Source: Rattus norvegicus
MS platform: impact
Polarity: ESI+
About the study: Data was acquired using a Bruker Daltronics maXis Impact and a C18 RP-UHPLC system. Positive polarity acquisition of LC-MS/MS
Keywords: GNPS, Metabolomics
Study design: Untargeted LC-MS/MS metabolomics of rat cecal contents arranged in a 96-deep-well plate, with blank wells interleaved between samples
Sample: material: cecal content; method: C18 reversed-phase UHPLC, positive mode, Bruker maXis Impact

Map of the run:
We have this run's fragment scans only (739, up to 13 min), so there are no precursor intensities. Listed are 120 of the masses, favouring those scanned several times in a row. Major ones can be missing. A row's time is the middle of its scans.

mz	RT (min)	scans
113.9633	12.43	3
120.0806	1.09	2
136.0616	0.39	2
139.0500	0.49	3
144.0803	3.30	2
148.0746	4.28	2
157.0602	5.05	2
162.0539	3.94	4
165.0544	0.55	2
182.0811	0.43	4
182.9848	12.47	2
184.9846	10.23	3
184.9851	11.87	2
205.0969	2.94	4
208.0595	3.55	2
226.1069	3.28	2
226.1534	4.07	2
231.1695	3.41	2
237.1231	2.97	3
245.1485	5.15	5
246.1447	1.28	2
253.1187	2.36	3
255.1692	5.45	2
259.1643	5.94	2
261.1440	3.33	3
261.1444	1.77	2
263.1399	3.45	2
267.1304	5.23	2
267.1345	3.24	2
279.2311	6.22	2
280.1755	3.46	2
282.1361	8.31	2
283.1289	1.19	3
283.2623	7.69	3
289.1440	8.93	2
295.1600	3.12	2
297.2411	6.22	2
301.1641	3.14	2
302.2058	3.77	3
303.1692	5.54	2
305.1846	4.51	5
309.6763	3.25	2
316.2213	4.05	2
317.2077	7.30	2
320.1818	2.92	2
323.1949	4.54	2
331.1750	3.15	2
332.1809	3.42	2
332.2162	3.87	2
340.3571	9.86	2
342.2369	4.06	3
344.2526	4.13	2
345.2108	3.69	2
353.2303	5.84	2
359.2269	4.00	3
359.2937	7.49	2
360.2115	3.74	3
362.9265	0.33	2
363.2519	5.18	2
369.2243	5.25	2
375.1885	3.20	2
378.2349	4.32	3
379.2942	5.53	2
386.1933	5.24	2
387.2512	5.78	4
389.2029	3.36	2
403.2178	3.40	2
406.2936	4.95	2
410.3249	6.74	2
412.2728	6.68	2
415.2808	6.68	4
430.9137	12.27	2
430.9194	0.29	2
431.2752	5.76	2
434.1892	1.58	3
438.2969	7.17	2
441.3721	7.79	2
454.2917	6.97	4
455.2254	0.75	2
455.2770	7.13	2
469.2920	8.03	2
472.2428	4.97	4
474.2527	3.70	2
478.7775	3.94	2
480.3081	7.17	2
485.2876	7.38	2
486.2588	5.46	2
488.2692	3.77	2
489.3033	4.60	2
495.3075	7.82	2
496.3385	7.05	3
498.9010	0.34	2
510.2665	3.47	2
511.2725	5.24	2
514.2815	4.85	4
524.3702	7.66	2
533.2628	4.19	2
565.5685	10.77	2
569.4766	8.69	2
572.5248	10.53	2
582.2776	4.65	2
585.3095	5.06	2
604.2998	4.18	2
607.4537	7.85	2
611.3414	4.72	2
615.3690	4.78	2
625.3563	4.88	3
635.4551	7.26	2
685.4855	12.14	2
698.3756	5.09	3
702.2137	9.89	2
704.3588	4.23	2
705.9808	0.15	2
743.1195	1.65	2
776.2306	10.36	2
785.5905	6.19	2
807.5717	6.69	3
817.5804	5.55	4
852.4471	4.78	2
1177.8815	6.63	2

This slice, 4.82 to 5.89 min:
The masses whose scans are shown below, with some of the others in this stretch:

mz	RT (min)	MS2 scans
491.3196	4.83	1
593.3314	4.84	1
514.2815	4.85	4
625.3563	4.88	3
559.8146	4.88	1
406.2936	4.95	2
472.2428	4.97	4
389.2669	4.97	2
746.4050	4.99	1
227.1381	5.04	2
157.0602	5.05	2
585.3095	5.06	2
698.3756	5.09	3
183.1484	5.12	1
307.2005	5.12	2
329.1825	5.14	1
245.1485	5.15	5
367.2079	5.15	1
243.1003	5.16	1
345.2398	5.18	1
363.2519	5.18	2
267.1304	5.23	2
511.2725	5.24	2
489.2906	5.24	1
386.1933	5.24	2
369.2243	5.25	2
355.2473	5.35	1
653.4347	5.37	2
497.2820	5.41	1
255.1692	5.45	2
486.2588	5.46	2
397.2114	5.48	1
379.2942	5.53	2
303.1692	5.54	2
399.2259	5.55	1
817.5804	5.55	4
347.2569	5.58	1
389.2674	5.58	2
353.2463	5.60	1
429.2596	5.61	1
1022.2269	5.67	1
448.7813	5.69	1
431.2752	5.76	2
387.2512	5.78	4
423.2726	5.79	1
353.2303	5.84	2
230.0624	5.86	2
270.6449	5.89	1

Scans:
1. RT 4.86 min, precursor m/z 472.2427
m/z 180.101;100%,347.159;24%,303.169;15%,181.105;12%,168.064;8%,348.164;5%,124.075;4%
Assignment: Formula candidates: C25H34N3O6+, score 0.20. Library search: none.

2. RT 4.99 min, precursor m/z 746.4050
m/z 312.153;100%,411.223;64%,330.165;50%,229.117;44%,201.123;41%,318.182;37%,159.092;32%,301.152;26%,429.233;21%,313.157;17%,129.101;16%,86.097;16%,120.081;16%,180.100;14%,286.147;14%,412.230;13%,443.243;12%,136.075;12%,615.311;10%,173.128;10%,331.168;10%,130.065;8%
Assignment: By mass alone: 130.065 C9H8N+, 86.097 C5H12N+. Commonly read as 86.097 (leucine or isoleucine immonium), though other structures fit. No formula scored well. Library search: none.

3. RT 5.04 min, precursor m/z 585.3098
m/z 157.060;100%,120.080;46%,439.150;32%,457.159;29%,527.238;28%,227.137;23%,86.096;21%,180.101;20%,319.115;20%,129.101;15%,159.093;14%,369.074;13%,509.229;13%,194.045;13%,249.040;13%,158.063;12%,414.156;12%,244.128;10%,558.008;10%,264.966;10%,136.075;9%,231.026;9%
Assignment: By mass alone: 86.096 C5H12N+. Commonly read as 86.096 (leucine or isoleucine immonium), though other structures fit. No formula scored well. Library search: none.

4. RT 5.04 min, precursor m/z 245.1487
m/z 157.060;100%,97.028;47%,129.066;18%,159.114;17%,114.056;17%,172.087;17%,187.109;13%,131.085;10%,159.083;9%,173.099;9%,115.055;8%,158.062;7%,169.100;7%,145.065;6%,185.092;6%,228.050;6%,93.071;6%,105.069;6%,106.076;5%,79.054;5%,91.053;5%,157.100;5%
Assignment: Tentative composition C11H21N2O4+. Estimated probability 0.67.
Peak formulas, by exact mass:
- 185.092: C8H13N2O3+ (C3H8O lost)
- 157.060: C6H9N2O3+ (C5H12O lost)
- 131.085: C10H11+
- 114.056: C5H8NO2+
- 105.069: C8H9+
- 97.028: C5H5O2+
- 91.053: C7H7+
- 79.054: C6H7+

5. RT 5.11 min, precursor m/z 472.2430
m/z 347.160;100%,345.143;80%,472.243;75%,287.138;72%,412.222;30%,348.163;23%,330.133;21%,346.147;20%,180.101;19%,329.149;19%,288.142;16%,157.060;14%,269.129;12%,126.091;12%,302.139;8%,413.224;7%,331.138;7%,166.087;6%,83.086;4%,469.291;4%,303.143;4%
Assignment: Likely formula C25H33N3O6 ([M+H]+, ion C25H34N3O6+). Estimated probability 0.89.
Peak formulas, by exact mass:
- 472.243: C25H34N3O6+ (precursor)
- 412.222: C23H30N3O4+ (C2H4O2 lost)
- 347.160: C18H23N2O5+
- 345.143: C18H21N2O5+
- 330.133: C18H20NO5+
- 329.149: C18H21N2O4+
- 302.139: C17H20NO4+
- 287.138: C16H19N2O3+
- 269.129: C16H17N2O2+
- 180.101: C10H14NO2+
- 157.060: C6H9N2O3+
- 126.091: C7H12NO+
- 83.086: C6H11+

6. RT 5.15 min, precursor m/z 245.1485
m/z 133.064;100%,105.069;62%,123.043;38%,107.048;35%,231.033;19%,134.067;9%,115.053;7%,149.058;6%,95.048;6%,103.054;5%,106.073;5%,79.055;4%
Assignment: Ion formula C11H21N2O4+; adduct and structure open. A better scan would help confirm this. Estimated probability 0.94.
Peak formulas, by exact mass:
- 149.058: C9H9O2+
- 133.064: C9H9O+
- 123.043: C7H7O2+
- 115.053: C9H7+
- 107.048: C7H7O+
- 105.069: C8H9+
- 103.054: C8H7+
- 95.048: C6H7O+
- 79.055: C6H7+

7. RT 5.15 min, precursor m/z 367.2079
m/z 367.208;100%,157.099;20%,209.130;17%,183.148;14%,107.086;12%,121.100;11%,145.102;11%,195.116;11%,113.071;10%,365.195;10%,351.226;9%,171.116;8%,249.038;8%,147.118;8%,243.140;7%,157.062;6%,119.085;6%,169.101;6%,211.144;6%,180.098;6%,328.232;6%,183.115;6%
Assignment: By mass alone: 171.116 C13H15+, 169.101 C13H13+, 119.085 C9H11+, 113.071 C5H9N2O+, 107.086 C8H11+. No formula scored well. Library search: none.

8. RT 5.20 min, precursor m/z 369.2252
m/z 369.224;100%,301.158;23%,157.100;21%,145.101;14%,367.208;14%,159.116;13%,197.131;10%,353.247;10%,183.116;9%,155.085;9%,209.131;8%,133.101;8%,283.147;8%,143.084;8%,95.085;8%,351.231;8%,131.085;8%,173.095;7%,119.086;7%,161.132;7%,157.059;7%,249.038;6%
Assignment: By mass alone: 161.132 C12H17+, 159.116 C12H15+, 157.100 C12H13+, 155.085 C12H11+, 145.101 C11H13+, 143.084 C11H11+, 133.101 C10H13+, 131.085 C10H11+, 95.085 C7H11+. No formula scored well. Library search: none.

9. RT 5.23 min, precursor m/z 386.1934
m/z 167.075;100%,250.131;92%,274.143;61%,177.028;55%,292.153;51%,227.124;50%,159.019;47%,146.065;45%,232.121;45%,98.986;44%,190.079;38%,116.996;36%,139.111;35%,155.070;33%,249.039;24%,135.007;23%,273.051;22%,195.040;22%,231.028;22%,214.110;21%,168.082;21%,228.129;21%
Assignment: No formula scored well. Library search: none.

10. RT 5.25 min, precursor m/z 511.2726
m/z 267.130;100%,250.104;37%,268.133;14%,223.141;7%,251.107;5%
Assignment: Tentative composition C22H40N4NaO8+. Estimated probability 0.53.

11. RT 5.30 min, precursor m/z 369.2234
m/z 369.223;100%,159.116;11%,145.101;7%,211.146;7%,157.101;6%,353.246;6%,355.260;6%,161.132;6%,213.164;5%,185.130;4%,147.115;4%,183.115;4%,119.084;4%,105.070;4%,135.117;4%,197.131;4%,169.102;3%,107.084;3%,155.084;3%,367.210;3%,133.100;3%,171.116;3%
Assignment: Likely formula C18H34O6 ([M+Na]+, ion C18H34NaO6+). Another ion of the same compound would help confirm this. Estimated probability 0.87.
Peak formulas, by exact mass:
- 369.223: C18H34NaO6+ (precursor)
- 213.164: C16H21+
- 211.146: C16H19+
- 197.131: C15H17+
- 171.116: C13H15+
- 161.132: C12H17+
- 159.116: C12H15+
- 157.101: C12H13+
- 155.084: C12H11+
- 147.115: C11H15+
- 145.101: C11H13+
- 135.117: C10H15+
- 133.100: C10H13+
- 105.070: C8H9+

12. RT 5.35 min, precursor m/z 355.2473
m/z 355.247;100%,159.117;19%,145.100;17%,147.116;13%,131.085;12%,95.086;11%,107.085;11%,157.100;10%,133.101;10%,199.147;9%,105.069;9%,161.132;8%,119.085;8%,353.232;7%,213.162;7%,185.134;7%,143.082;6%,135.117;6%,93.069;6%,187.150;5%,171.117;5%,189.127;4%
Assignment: Likely formula C20H34O5 ([M+H]+, ion C20H35O5+). A better scan would help confirm this. Estimated probability 0.76.
Peak formulas, by exact mass:
- 355.247: C20H35O5+ (precursor)
- 189.127: C13H17O+
- 171.117: C13H15+
- 161.132: C12H17+
- 159.117: C12H15+
- 157.100: C12H13+
- 147.116: C11H15+
- 145.100: C11H13+
- 135.117: C10H15+
- 133.101: C10H13+
- 131.085: C10H11+
- 119.085: C9H11+
- 107.085: C8H11+
- 105.069: C8H9+
- 95.086: C7H11+
- 93.069: C7H9+

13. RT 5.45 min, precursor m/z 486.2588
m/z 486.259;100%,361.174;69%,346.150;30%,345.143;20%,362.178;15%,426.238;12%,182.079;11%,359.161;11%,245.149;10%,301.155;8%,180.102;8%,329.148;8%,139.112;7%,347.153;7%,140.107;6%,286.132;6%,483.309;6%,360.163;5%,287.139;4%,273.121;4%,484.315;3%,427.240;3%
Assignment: Likely formula C26H35N3O6 ([M+H]+, ion C26H36N3O6+). Estimated probability 0.75.
Peak formulas, by exact mass:
- 486.259: C26H36N3O6+ (precursor)
- 426.238: C24H32N3O4+ (C2H4O2 lost)
- 361.174: C19H25N2O5+
- 346.150: C18H22N2O5+•
- 345.143: C18H21N2O5+
- 329.148: C18H21N2O4+
- 301.155: C17H21N2O3+
- 287.139: C16H19N2O3+
- 273.121: C15H17N2O3+
- 245.149: C11H21N2O4+
- 180.102: C10H14NO2+
- 140.107: C8H14NO+
- 139.112: C9H15O+

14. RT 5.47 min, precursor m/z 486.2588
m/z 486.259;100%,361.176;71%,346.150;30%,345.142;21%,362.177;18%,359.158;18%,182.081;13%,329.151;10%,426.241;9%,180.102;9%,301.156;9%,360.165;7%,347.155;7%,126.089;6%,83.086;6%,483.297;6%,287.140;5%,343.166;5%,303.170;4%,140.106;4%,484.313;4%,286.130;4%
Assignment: Likely formula C26H35N3O6 ([M+H]+, ion C26H36N3O6+). Estimated probability 0.75.
Peak formulas, by exact mass:
- 486.259: C26H36N3O6+ (precursor)
- 361.176: C19H25N2O5+
- 360.165: C19H24N2O5+•
- 359.158: C19H23N2O5+
- 346.150: C18H22N2O5+•
- 345.142: C18H21N2O5+
- 329.151: C23H21O2+
- 303.170: C17H23N2O3+
- 182.081: C9H12NO3+
- 180.102: C10H14NO2+
- 140.106: C8H14NO+
- 83.086: C6H11+

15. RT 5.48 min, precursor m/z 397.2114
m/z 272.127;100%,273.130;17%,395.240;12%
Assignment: Tentative composition C23H29N2O4+. Estimated probability 0.67.
Peak formulas, by exact mass:
- 272.127: C16H18NO3+

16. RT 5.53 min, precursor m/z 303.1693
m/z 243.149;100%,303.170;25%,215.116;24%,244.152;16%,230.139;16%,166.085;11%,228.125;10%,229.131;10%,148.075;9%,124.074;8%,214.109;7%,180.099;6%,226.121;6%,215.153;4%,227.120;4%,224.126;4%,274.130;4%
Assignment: Tentatively CCC1=C(C)C(=O)NC1=Cc1[nH]c(C)c(CCC(=O)O)c1C or a related isomer (C17H22N2O3, [M+H]+). Estimated probability 0.52.
Peak formulas, by exact mass:
- 303.170: C17H23N2O3+ (precursor)
- 243.149: C15H19N2O+ (C2H4O2 lost)
- 230.139: C14H18N2O+•
- 228.125: C14H16N2O+•
- 226.121: C15H16NO+ (C2H7NO2 lost)
- 224.126: C12H18NO3+ (C5H5N lost)
- 215.153: C14H19N2+ (C3H4O3 lost)
- 215.116: C13H15N2O+ (C4H8O2 lost)
- 166.085: C9H12NO2+
- 148.075: C9H10NO+
- 124.074: C7H10NO+
Possible structures for C17H22N2O3 [M+H]+ (probability):
- CCC1=C(C)C(=O)NC1=Cc1[nH]c(C)c(CCC(=O)O)c1C: 0.20
- CCC1=C(CC)C(=Cc2[nH]cc(CCC(=O)O)c2C)NC1=O: 0.04
- CCC1=C(C)C(=O)NC1=Cc1cc(C)c(CCCC(=O)O)[nH]1: 0.03
- other: 0.73

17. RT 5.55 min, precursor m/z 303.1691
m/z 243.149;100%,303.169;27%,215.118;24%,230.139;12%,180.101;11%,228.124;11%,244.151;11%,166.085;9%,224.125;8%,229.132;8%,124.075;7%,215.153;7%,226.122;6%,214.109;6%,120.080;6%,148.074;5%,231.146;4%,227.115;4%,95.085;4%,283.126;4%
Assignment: Tentatively CCC1=C(C)C(=O)NC1=Cc1[nH]c(C)c(CCC(=O)O)c1C or a related isomer (C17H22N2O3, [M+H]+). Estimated probability 0.51.
Peak formulas, by exact mass:
- 303.169: C17H23N2O3+ (precursor)
- 243.149: C15H19N2O+ (C2H4O2 lost)
- 229.132: C14H17N2O+ (C3H6O2 lost)
- 228.124: C14H16N2O+•
- 226.122: C15H16NO+ (C2H7NO2 lost)
- 215.153: C14H19N2+ (C3H4O3 lost)
- 215.118: C13H15N2O+ (C4H8O2 lost)
- 180.101: C10H14NO2+
- 166.085: C9H12NO2+
- 148.074: C9H10NO+
- 124.075: C7H10NO+
- 95.085: C7H11+
Possible structures for C17H22N2O3 [M+H]+ (probability):
- CCC1=C(C)C(=O)NC1=Cc1[nH]c(C)c(CCC(=O)O)c1C: 0.20
- CCC1=C(CC)C(=Cc2[nH]cc(CCC(=O)O)c2C)NC1=O: 0.04
- CCC1=C(C)C(=O)NC1=Cc1cc(C)c(CCCC(=O)O)[nH]1: 0.03
- other: 0.73

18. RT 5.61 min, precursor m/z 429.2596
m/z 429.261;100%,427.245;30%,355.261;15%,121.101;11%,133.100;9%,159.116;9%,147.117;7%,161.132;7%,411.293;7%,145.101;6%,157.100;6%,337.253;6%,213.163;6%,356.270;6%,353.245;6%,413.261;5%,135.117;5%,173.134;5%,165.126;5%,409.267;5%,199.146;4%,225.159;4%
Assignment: Tentative composition C24H38NaO5+. Estimated probability 0.83.
Peak formulas, by exact mass:
- 429.261: C24H38NaO5+ (precursor)
- 337.253: C24H33O+
- 213.163: C16H21+
- 165.126: C11H17O+
- 161.132: C12H17+
- 159.116: C12H15+
- 157.100: C12H13+
- 147.117: C11H15+
- 145.101: C11H13+
- 135.117: C10H15+
- 133.100: C10H13+
- 121.101: C9H13+

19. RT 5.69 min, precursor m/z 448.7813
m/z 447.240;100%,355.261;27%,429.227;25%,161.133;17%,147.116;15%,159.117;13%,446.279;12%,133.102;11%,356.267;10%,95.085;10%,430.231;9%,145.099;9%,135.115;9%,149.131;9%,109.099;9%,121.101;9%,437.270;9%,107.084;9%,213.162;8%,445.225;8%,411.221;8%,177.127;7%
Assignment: By mass alone: 161.133 C12H17+, 159.117 C12H15+, 147.116 C11H15+, 133.102 C10H13+, 121.101 C9H13+, 95.085 C7H11+. No formula scored well. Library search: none.

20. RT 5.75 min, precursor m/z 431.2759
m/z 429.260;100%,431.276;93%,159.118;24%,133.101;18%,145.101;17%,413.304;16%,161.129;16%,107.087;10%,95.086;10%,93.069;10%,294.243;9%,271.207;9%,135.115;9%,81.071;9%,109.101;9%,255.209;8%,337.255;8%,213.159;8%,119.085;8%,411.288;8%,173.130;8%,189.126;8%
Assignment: Ion formula C24H40NaO5+; adduct and structure open. A better scan would help confirm this.

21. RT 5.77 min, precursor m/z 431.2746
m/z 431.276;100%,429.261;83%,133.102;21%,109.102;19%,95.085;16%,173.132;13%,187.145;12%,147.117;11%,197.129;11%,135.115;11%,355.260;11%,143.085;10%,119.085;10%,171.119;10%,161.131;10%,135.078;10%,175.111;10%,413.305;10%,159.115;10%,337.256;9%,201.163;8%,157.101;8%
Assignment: Ion formula C24H40NaO5+; adduct and structure open.

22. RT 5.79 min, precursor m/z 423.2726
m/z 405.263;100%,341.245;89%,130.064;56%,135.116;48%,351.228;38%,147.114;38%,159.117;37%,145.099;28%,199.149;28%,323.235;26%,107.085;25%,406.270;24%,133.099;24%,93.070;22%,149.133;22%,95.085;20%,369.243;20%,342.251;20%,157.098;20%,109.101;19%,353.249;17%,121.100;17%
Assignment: Likely formula C24H38O6 ([M+H]+, ion C24H39O6+). A better scan would help confirm this. Estimated probability 0.88.
Peak formulas, by exact mass:
- 405.263: C24H37O5+ (H2O lost)
- 369.243: C24H33O3+ (3 H2O lost)
- 351.228: C24H31O2+
- 341.245: C23H33O2+
- 323.235: C23H31O+
- 159.117: C12H15+
- 149.133: C11H17+
- 135.116: C10H15+
- 121.100: C9H13+
- 109.101: C8H13+
- 107.085: C8H11+
- 95.085: C7H11+
- 93.070: C7H9+

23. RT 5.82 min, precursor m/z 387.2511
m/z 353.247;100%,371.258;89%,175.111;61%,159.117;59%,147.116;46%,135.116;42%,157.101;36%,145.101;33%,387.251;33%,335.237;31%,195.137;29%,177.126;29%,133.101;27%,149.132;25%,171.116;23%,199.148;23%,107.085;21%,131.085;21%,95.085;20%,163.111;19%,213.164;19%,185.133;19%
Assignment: Elutes with scan 22, and together they fit one molecule, C24H38O6, as [M+H]+ there and [M+H-2H2O]+ here. That would make the ion C24H35O4+.
Peak formulas, by exact mass:
- 387.251: C24H35O4+ (precursor)
- 213.164: C16H21+
- 199.148: C15H19+
- 195.137: C12H19O2+
- 185.133: C14H17+
- 177.126: C12H17O+
- 175.111: C12H15O+
- 171.116: C13H15+
- 163.111: C11H15O+
- 159.117: C12H15+
- 157.101: C12H13+
- 149.132: C11H17+
- 147.116: C11H15+
- 145.101: C11H13+
- 135.116: C10H15+
- 133.101: C10H13+
- 131.085: C10H11+
- 107.085: C8H11+
- 95.085: C7H11+

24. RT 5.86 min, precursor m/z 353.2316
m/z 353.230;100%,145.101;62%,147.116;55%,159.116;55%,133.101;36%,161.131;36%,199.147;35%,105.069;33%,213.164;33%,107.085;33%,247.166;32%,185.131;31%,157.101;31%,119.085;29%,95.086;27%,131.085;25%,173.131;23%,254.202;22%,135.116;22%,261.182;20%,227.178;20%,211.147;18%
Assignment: Formula candidates: C20H33O5+, score 0.60; C21H29N4O+, score 0.18. If C20H33O5+: peaks explained: 227.178 C17H23+, 185.131 C14H17+, 161.131 C12H17+, 159.116 C12H15+, 157.101 C12H13+, 147.116 C11H15+, 145.101 C11H13+, 135.116 C10H15+, 133.101 C10H13+, 131.085 C10H11+, 119.085 C9H11+, 107.085 C8H11+, 105.069 C8H9+, 95.086 C7H11+. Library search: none.

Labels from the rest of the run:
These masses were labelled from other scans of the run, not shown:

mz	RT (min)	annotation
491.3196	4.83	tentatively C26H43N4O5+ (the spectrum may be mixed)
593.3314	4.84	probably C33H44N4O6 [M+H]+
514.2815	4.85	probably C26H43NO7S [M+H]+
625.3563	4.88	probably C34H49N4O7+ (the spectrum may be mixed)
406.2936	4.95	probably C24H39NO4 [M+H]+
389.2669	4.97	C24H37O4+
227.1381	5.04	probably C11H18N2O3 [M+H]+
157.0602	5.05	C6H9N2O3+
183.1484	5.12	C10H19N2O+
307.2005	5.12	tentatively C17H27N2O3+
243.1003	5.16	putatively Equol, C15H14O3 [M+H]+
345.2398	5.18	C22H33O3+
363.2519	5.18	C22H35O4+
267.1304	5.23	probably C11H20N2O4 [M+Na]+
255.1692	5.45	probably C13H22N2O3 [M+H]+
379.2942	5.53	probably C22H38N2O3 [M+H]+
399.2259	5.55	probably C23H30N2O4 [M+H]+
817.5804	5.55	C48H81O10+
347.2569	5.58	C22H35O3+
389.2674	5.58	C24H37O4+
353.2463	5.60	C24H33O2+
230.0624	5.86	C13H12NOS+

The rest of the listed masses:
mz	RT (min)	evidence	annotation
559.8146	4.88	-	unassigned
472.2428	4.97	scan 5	probably C25H33N3O6 [M+H]+
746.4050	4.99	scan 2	unassigned
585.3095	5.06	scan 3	unassigned
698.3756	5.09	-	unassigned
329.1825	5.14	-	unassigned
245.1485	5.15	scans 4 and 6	tentatively C11H21N2O4+
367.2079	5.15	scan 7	unassigned
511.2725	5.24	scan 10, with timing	probably [2M+Na]+ of the molecule that gives 267.1304 (C11H20N2O4)
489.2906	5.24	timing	probably [2M+H]+ of the molecule that gives 267.1304 (C11H20N2O4)
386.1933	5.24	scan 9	unassigned
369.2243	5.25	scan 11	probably C18H34O6 [M+Na]+
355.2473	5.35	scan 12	probably C20H34O5 [M+H]+
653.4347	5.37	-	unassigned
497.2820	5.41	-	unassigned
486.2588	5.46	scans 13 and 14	probably C26H35N3O6 [M+H]+
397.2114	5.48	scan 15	tentatively C23H29N2O4+
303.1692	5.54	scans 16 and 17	tentatively CCC1=C(C)C(=O)NC1=Cc1[nH]c(C)c(CCC(=O)O)c1C or an isomer, C17H22N2O3 [M+H]+
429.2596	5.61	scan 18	tentatively C24H38NaO5+
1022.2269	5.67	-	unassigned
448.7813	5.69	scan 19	unassigned
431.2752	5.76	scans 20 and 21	probably C24H40NaO5+
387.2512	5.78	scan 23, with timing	probably [M+H-2H2O]+ of the molecule that gives 423.2726 (C24H38O6)
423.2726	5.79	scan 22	probably C24H38O6 [M+H]+
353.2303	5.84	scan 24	unassigned
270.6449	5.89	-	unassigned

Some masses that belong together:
- At 5.23 min, 3 masses probably come from one molecule, C11H20N2O4: 267.1304 [M+Na]+, 489.2906 [2M+H]+ and 511.2725 [2M+Na]+.
- At 5.79 min, 2 masses probably come from one molecule, C24H38O6: 423.2726 [M+H]+ and 387.2512 [M+H-2H2O]+.